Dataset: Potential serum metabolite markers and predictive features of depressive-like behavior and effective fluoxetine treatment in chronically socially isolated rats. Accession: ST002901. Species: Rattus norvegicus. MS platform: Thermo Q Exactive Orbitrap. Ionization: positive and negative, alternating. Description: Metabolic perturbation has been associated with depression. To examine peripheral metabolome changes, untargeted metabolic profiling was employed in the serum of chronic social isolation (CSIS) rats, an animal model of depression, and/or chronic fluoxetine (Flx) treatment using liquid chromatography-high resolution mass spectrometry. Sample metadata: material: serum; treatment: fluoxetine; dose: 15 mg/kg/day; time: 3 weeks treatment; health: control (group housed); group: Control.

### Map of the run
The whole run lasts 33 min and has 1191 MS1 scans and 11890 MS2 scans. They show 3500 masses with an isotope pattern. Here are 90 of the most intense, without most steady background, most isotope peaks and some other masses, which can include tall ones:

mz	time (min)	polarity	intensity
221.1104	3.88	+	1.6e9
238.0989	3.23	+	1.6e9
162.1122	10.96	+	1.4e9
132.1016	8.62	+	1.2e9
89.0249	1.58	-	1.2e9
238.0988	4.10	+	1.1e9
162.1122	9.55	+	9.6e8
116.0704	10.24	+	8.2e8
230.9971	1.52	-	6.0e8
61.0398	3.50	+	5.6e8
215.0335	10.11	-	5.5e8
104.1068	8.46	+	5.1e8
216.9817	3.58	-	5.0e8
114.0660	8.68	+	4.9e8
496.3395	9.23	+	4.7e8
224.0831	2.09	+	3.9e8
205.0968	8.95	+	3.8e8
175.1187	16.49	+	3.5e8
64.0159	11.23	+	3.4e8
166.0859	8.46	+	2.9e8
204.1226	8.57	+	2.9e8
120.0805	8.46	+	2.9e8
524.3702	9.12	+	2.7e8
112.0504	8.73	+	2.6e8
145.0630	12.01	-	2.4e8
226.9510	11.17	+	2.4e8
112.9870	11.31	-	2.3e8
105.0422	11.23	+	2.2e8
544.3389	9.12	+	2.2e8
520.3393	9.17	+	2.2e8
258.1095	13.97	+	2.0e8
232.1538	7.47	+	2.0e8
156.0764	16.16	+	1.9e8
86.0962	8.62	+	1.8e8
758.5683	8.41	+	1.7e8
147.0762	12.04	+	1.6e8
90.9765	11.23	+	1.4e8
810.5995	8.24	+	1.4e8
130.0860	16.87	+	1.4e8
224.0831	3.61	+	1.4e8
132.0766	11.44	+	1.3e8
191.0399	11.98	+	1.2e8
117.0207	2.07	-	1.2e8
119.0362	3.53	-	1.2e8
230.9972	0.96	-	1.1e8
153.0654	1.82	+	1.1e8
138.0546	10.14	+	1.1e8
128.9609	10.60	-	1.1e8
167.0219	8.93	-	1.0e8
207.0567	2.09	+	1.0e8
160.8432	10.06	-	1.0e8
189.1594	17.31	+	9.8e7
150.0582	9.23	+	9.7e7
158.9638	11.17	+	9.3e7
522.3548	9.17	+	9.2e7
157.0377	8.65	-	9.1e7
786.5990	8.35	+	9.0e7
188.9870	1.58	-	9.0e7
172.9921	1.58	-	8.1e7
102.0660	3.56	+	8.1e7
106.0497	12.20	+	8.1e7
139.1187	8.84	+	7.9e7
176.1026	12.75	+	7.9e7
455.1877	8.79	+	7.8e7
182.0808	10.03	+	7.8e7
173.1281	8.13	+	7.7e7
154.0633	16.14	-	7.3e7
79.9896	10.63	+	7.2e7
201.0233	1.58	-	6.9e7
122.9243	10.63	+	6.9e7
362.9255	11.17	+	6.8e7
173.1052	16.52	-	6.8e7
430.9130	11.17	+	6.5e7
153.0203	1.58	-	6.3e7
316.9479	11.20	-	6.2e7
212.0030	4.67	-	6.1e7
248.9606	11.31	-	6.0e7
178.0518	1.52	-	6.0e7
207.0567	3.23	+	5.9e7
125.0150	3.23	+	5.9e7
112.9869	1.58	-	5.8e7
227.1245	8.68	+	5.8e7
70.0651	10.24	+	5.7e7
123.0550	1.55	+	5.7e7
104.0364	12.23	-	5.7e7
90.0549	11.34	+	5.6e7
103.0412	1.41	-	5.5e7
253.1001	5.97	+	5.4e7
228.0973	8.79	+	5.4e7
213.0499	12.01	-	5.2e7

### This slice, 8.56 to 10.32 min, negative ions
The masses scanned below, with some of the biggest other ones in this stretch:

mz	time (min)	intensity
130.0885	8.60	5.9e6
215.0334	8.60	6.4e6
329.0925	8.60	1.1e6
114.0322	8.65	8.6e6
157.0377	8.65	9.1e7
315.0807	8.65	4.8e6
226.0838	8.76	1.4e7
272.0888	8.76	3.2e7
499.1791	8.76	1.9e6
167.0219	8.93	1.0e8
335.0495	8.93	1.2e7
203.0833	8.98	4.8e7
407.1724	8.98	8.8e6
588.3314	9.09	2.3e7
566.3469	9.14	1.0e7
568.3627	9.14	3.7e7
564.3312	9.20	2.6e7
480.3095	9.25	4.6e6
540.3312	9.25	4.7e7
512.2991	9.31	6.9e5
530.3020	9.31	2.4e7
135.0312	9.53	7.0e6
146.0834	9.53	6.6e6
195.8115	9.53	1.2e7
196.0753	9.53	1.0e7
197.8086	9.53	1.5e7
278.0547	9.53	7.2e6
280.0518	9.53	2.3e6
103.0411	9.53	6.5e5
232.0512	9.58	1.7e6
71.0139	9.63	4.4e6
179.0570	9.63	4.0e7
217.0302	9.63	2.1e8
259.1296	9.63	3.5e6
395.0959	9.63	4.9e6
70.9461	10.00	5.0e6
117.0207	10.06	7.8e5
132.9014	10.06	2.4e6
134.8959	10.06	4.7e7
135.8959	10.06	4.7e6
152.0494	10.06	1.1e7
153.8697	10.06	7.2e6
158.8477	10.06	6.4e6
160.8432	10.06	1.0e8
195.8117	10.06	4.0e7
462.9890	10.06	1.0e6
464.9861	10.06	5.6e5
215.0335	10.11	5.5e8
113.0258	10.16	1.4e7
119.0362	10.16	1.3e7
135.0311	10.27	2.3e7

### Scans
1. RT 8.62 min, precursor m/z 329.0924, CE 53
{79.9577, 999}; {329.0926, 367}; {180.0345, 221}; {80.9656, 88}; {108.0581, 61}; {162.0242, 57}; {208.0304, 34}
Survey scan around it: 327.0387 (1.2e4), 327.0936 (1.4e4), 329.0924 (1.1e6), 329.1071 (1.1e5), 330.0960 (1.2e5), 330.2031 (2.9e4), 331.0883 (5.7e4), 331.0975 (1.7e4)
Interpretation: Candidate ion formulas, none certain: C12H17N4O5S- 0.16. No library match.

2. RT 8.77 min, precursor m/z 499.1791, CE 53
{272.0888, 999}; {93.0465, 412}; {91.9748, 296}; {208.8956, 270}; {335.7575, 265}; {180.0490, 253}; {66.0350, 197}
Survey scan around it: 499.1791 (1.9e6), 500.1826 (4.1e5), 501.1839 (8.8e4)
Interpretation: No formula scored well. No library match.

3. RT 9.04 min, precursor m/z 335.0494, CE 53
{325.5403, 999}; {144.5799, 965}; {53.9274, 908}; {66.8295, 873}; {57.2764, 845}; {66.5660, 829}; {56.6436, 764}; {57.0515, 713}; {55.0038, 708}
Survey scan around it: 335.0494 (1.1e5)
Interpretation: The ion is C10H7N8O6-. This scan alone may not settle the call. Much of the strong signal is not assigned to this ion.

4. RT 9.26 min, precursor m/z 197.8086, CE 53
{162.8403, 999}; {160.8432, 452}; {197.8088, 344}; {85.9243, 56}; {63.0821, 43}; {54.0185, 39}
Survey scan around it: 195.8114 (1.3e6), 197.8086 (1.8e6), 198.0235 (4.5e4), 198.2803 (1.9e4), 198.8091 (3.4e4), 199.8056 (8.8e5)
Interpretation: Likely inorganic or metal-containing ion.

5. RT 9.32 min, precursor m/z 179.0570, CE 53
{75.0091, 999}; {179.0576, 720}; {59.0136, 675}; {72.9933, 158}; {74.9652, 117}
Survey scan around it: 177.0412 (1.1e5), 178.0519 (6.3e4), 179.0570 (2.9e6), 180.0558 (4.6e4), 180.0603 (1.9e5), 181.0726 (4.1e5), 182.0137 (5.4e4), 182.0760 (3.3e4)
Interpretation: Best ion formula, uncertain: C7H7N4O2-. This scan alone may not settle the call.

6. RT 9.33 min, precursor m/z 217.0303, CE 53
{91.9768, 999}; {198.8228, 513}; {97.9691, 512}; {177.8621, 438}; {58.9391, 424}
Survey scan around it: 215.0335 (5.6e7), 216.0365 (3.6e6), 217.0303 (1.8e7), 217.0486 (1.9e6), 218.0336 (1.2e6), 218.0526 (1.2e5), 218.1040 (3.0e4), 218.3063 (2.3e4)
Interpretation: Likely inorganic or metal-containing ion.

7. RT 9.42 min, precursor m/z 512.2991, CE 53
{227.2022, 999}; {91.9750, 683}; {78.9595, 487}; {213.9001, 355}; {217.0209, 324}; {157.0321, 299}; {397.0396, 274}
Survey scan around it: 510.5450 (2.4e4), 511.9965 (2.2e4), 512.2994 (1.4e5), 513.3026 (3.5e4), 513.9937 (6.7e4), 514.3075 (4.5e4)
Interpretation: Tentatively the lipid LPC 14:0 (C22H46NO7P, [M+HCOO]-).
Peaks: m/z 78.9595 O3P-; m/z 227.2022 C14H27O2-

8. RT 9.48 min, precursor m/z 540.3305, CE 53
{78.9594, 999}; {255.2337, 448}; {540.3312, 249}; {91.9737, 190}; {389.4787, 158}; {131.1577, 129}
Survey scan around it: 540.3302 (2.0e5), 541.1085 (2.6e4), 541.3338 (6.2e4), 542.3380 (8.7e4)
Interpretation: Tentatively the lipid LPC 16:0 (C24H50NO7P, [M+HCOO]-).
Peaks: m/z 78.9594 O3P-; m/z 255.2337 C16H31O2-; m/z 540.3312 C25H51NO9P- (precursor)

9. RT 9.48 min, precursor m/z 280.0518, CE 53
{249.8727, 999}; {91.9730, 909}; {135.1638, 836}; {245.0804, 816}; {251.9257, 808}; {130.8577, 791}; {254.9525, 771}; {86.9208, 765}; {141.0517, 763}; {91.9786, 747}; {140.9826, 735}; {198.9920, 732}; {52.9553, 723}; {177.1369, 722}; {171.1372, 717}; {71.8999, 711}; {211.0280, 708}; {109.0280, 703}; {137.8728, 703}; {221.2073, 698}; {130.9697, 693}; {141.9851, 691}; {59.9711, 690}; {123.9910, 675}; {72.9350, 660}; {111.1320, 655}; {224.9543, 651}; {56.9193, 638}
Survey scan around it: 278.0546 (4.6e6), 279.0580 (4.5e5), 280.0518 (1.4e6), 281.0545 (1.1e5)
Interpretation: Likely inorganic or metal-containing ion.

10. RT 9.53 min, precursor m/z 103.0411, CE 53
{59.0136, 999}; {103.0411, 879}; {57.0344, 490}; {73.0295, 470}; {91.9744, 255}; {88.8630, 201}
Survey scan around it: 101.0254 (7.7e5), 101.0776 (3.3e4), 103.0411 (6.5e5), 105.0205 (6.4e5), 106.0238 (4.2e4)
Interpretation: No formula scored well. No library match.

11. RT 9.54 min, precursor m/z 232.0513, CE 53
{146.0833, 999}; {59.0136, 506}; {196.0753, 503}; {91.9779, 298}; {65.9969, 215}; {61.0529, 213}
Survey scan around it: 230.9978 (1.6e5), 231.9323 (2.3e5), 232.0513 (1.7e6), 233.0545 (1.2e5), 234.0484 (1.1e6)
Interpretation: Precursor loses HCl to 196.0753. No formula scored well. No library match.

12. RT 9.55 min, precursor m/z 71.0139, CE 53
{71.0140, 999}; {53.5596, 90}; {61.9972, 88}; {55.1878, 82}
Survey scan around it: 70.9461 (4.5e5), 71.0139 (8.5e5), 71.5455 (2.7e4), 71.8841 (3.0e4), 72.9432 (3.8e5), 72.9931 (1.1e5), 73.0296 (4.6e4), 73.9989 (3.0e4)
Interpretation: Best ion formula, uncertain: C3H3O2-. May be an in-source fragment.

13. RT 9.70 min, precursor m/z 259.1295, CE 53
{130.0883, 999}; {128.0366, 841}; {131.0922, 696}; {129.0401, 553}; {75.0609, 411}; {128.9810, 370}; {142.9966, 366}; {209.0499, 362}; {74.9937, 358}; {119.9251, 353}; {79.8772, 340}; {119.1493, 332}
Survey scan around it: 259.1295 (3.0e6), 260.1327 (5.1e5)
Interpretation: Likely formula C11H20N2O5 ([M-H]-, ion C11H19N2O5-). Much of the strong signal is not assigned to this ion.

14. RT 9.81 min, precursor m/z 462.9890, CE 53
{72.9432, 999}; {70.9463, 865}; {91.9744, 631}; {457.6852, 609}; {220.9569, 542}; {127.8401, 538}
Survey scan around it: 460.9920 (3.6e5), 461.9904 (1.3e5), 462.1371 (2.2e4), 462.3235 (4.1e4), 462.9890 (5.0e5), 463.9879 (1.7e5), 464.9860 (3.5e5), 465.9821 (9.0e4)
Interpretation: Likely inorganic or metal-containing ion.

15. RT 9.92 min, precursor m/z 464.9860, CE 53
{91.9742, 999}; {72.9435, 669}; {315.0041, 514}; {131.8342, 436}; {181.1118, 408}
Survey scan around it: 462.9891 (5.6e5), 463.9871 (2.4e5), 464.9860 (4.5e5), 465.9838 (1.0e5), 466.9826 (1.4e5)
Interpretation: Likely inorganic or metal-containing ion.

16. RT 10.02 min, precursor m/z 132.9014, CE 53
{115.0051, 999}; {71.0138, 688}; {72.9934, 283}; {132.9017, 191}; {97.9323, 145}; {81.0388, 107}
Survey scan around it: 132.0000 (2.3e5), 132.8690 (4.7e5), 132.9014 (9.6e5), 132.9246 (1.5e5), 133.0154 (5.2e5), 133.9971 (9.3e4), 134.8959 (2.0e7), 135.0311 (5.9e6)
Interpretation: No formula scored well. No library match. The spectrum may be mixed.

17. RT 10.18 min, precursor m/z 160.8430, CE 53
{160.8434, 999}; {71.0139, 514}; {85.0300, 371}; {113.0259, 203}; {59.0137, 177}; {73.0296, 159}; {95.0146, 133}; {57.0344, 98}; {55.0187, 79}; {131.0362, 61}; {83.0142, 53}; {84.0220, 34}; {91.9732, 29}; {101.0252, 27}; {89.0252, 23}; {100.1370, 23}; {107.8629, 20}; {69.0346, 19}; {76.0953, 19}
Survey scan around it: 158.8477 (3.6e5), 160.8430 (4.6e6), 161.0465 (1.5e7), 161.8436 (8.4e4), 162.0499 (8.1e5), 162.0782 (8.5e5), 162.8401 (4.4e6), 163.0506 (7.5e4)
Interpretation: No formula scored well. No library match. The spectrum may be mixed.

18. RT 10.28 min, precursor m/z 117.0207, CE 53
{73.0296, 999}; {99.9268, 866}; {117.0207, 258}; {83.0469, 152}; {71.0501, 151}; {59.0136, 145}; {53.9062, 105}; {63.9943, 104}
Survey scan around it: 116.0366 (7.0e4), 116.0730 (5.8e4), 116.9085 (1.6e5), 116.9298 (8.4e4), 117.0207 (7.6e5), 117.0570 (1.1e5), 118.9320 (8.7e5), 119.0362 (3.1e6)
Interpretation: No formula scored well. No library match.

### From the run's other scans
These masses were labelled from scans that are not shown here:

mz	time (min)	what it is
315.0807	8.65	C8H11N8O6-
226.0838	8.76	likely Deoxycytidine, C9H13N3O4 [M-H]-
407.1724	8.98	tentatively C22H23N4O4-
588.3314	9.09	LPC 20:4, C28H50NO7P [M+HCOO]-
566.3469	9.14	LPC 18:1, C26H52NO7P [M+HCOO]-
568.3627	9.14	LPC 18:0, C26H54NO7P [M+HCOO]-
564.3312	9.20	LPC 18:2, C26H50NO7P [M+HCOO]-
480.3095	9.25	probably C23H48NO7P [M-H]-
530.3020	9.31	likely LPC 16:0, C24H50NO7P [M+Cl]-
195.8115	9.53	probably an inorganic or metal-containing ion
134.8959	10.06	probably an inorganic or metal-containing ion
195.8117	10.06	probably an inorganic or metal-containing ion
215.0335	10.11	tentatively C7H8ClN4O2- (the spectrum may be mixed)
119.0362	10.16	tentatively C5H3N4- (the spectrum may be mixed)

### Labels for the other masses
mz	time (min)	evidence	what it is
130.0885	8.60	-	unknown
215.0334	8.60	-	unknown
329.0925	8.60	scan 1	unknown
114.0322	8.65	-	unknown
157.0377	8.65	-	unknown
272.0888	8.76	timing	probably [M+HCOO]- of the molecule that gives 226.0838 (likely Deoxycytidine)
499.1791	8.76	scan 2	unknown
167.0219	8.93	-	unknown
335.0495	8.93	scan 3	probably C10H7N8O6- (the spectrum may be mixed)
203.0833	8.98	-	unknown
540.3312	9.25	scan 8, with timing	probably [M+HCOO]- of the molecule that gives 530.3020 (likely LPC 16:0)
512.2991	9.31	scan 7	tentatively LPC 14:0, C22H46NO7P [M+HCOO]-
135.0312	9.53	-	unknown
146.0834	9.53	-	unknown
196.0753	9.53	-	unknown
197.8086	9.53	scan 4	probably an inorganic or metal-containing ion
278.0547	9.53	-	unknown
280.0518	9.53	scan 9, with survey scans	probably an isotope peak of 278.0547
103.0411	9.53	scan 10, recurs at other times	unknown (perhaps background, or a peak's tail)
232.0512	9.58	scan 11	unknown
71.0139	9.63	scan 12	tentatively C3H3O2-
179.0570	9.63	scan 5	tentatively C7H7N4O2-
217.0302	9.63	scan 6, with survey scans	probably an isotope peak of 215.0335
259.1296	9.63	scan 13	probably C11H20N2O5 [M-H]- (the spectrum may be mixed)
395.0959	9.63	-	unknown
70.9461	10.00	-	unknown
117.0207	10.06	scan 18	unknown
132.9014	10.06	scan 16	unknown
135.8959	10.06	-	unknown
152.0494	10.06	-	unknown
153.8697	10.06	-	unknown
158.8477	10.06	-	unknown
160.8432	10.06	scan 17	unknown
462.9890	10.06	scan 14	probably an inorganic or metal-containing ion
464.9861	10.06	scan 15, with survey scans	probably an isotope peak of 462.9890
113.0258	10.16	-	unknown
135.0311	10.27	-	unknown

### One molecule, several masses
- At 8.76 min, 2 masses probably come from one molecule, likely Deoxycytidine (C9H13N3O4): 226.0838 [M-H]- and 272.0888 [M+HCOO]-.
- At 9.31 min, 2 masses probably come from one molecule, likely LPC 16:0 (C24H50NO7P): 530.3020 [M+Cl]- and 540.3312 [M+HCOO]-.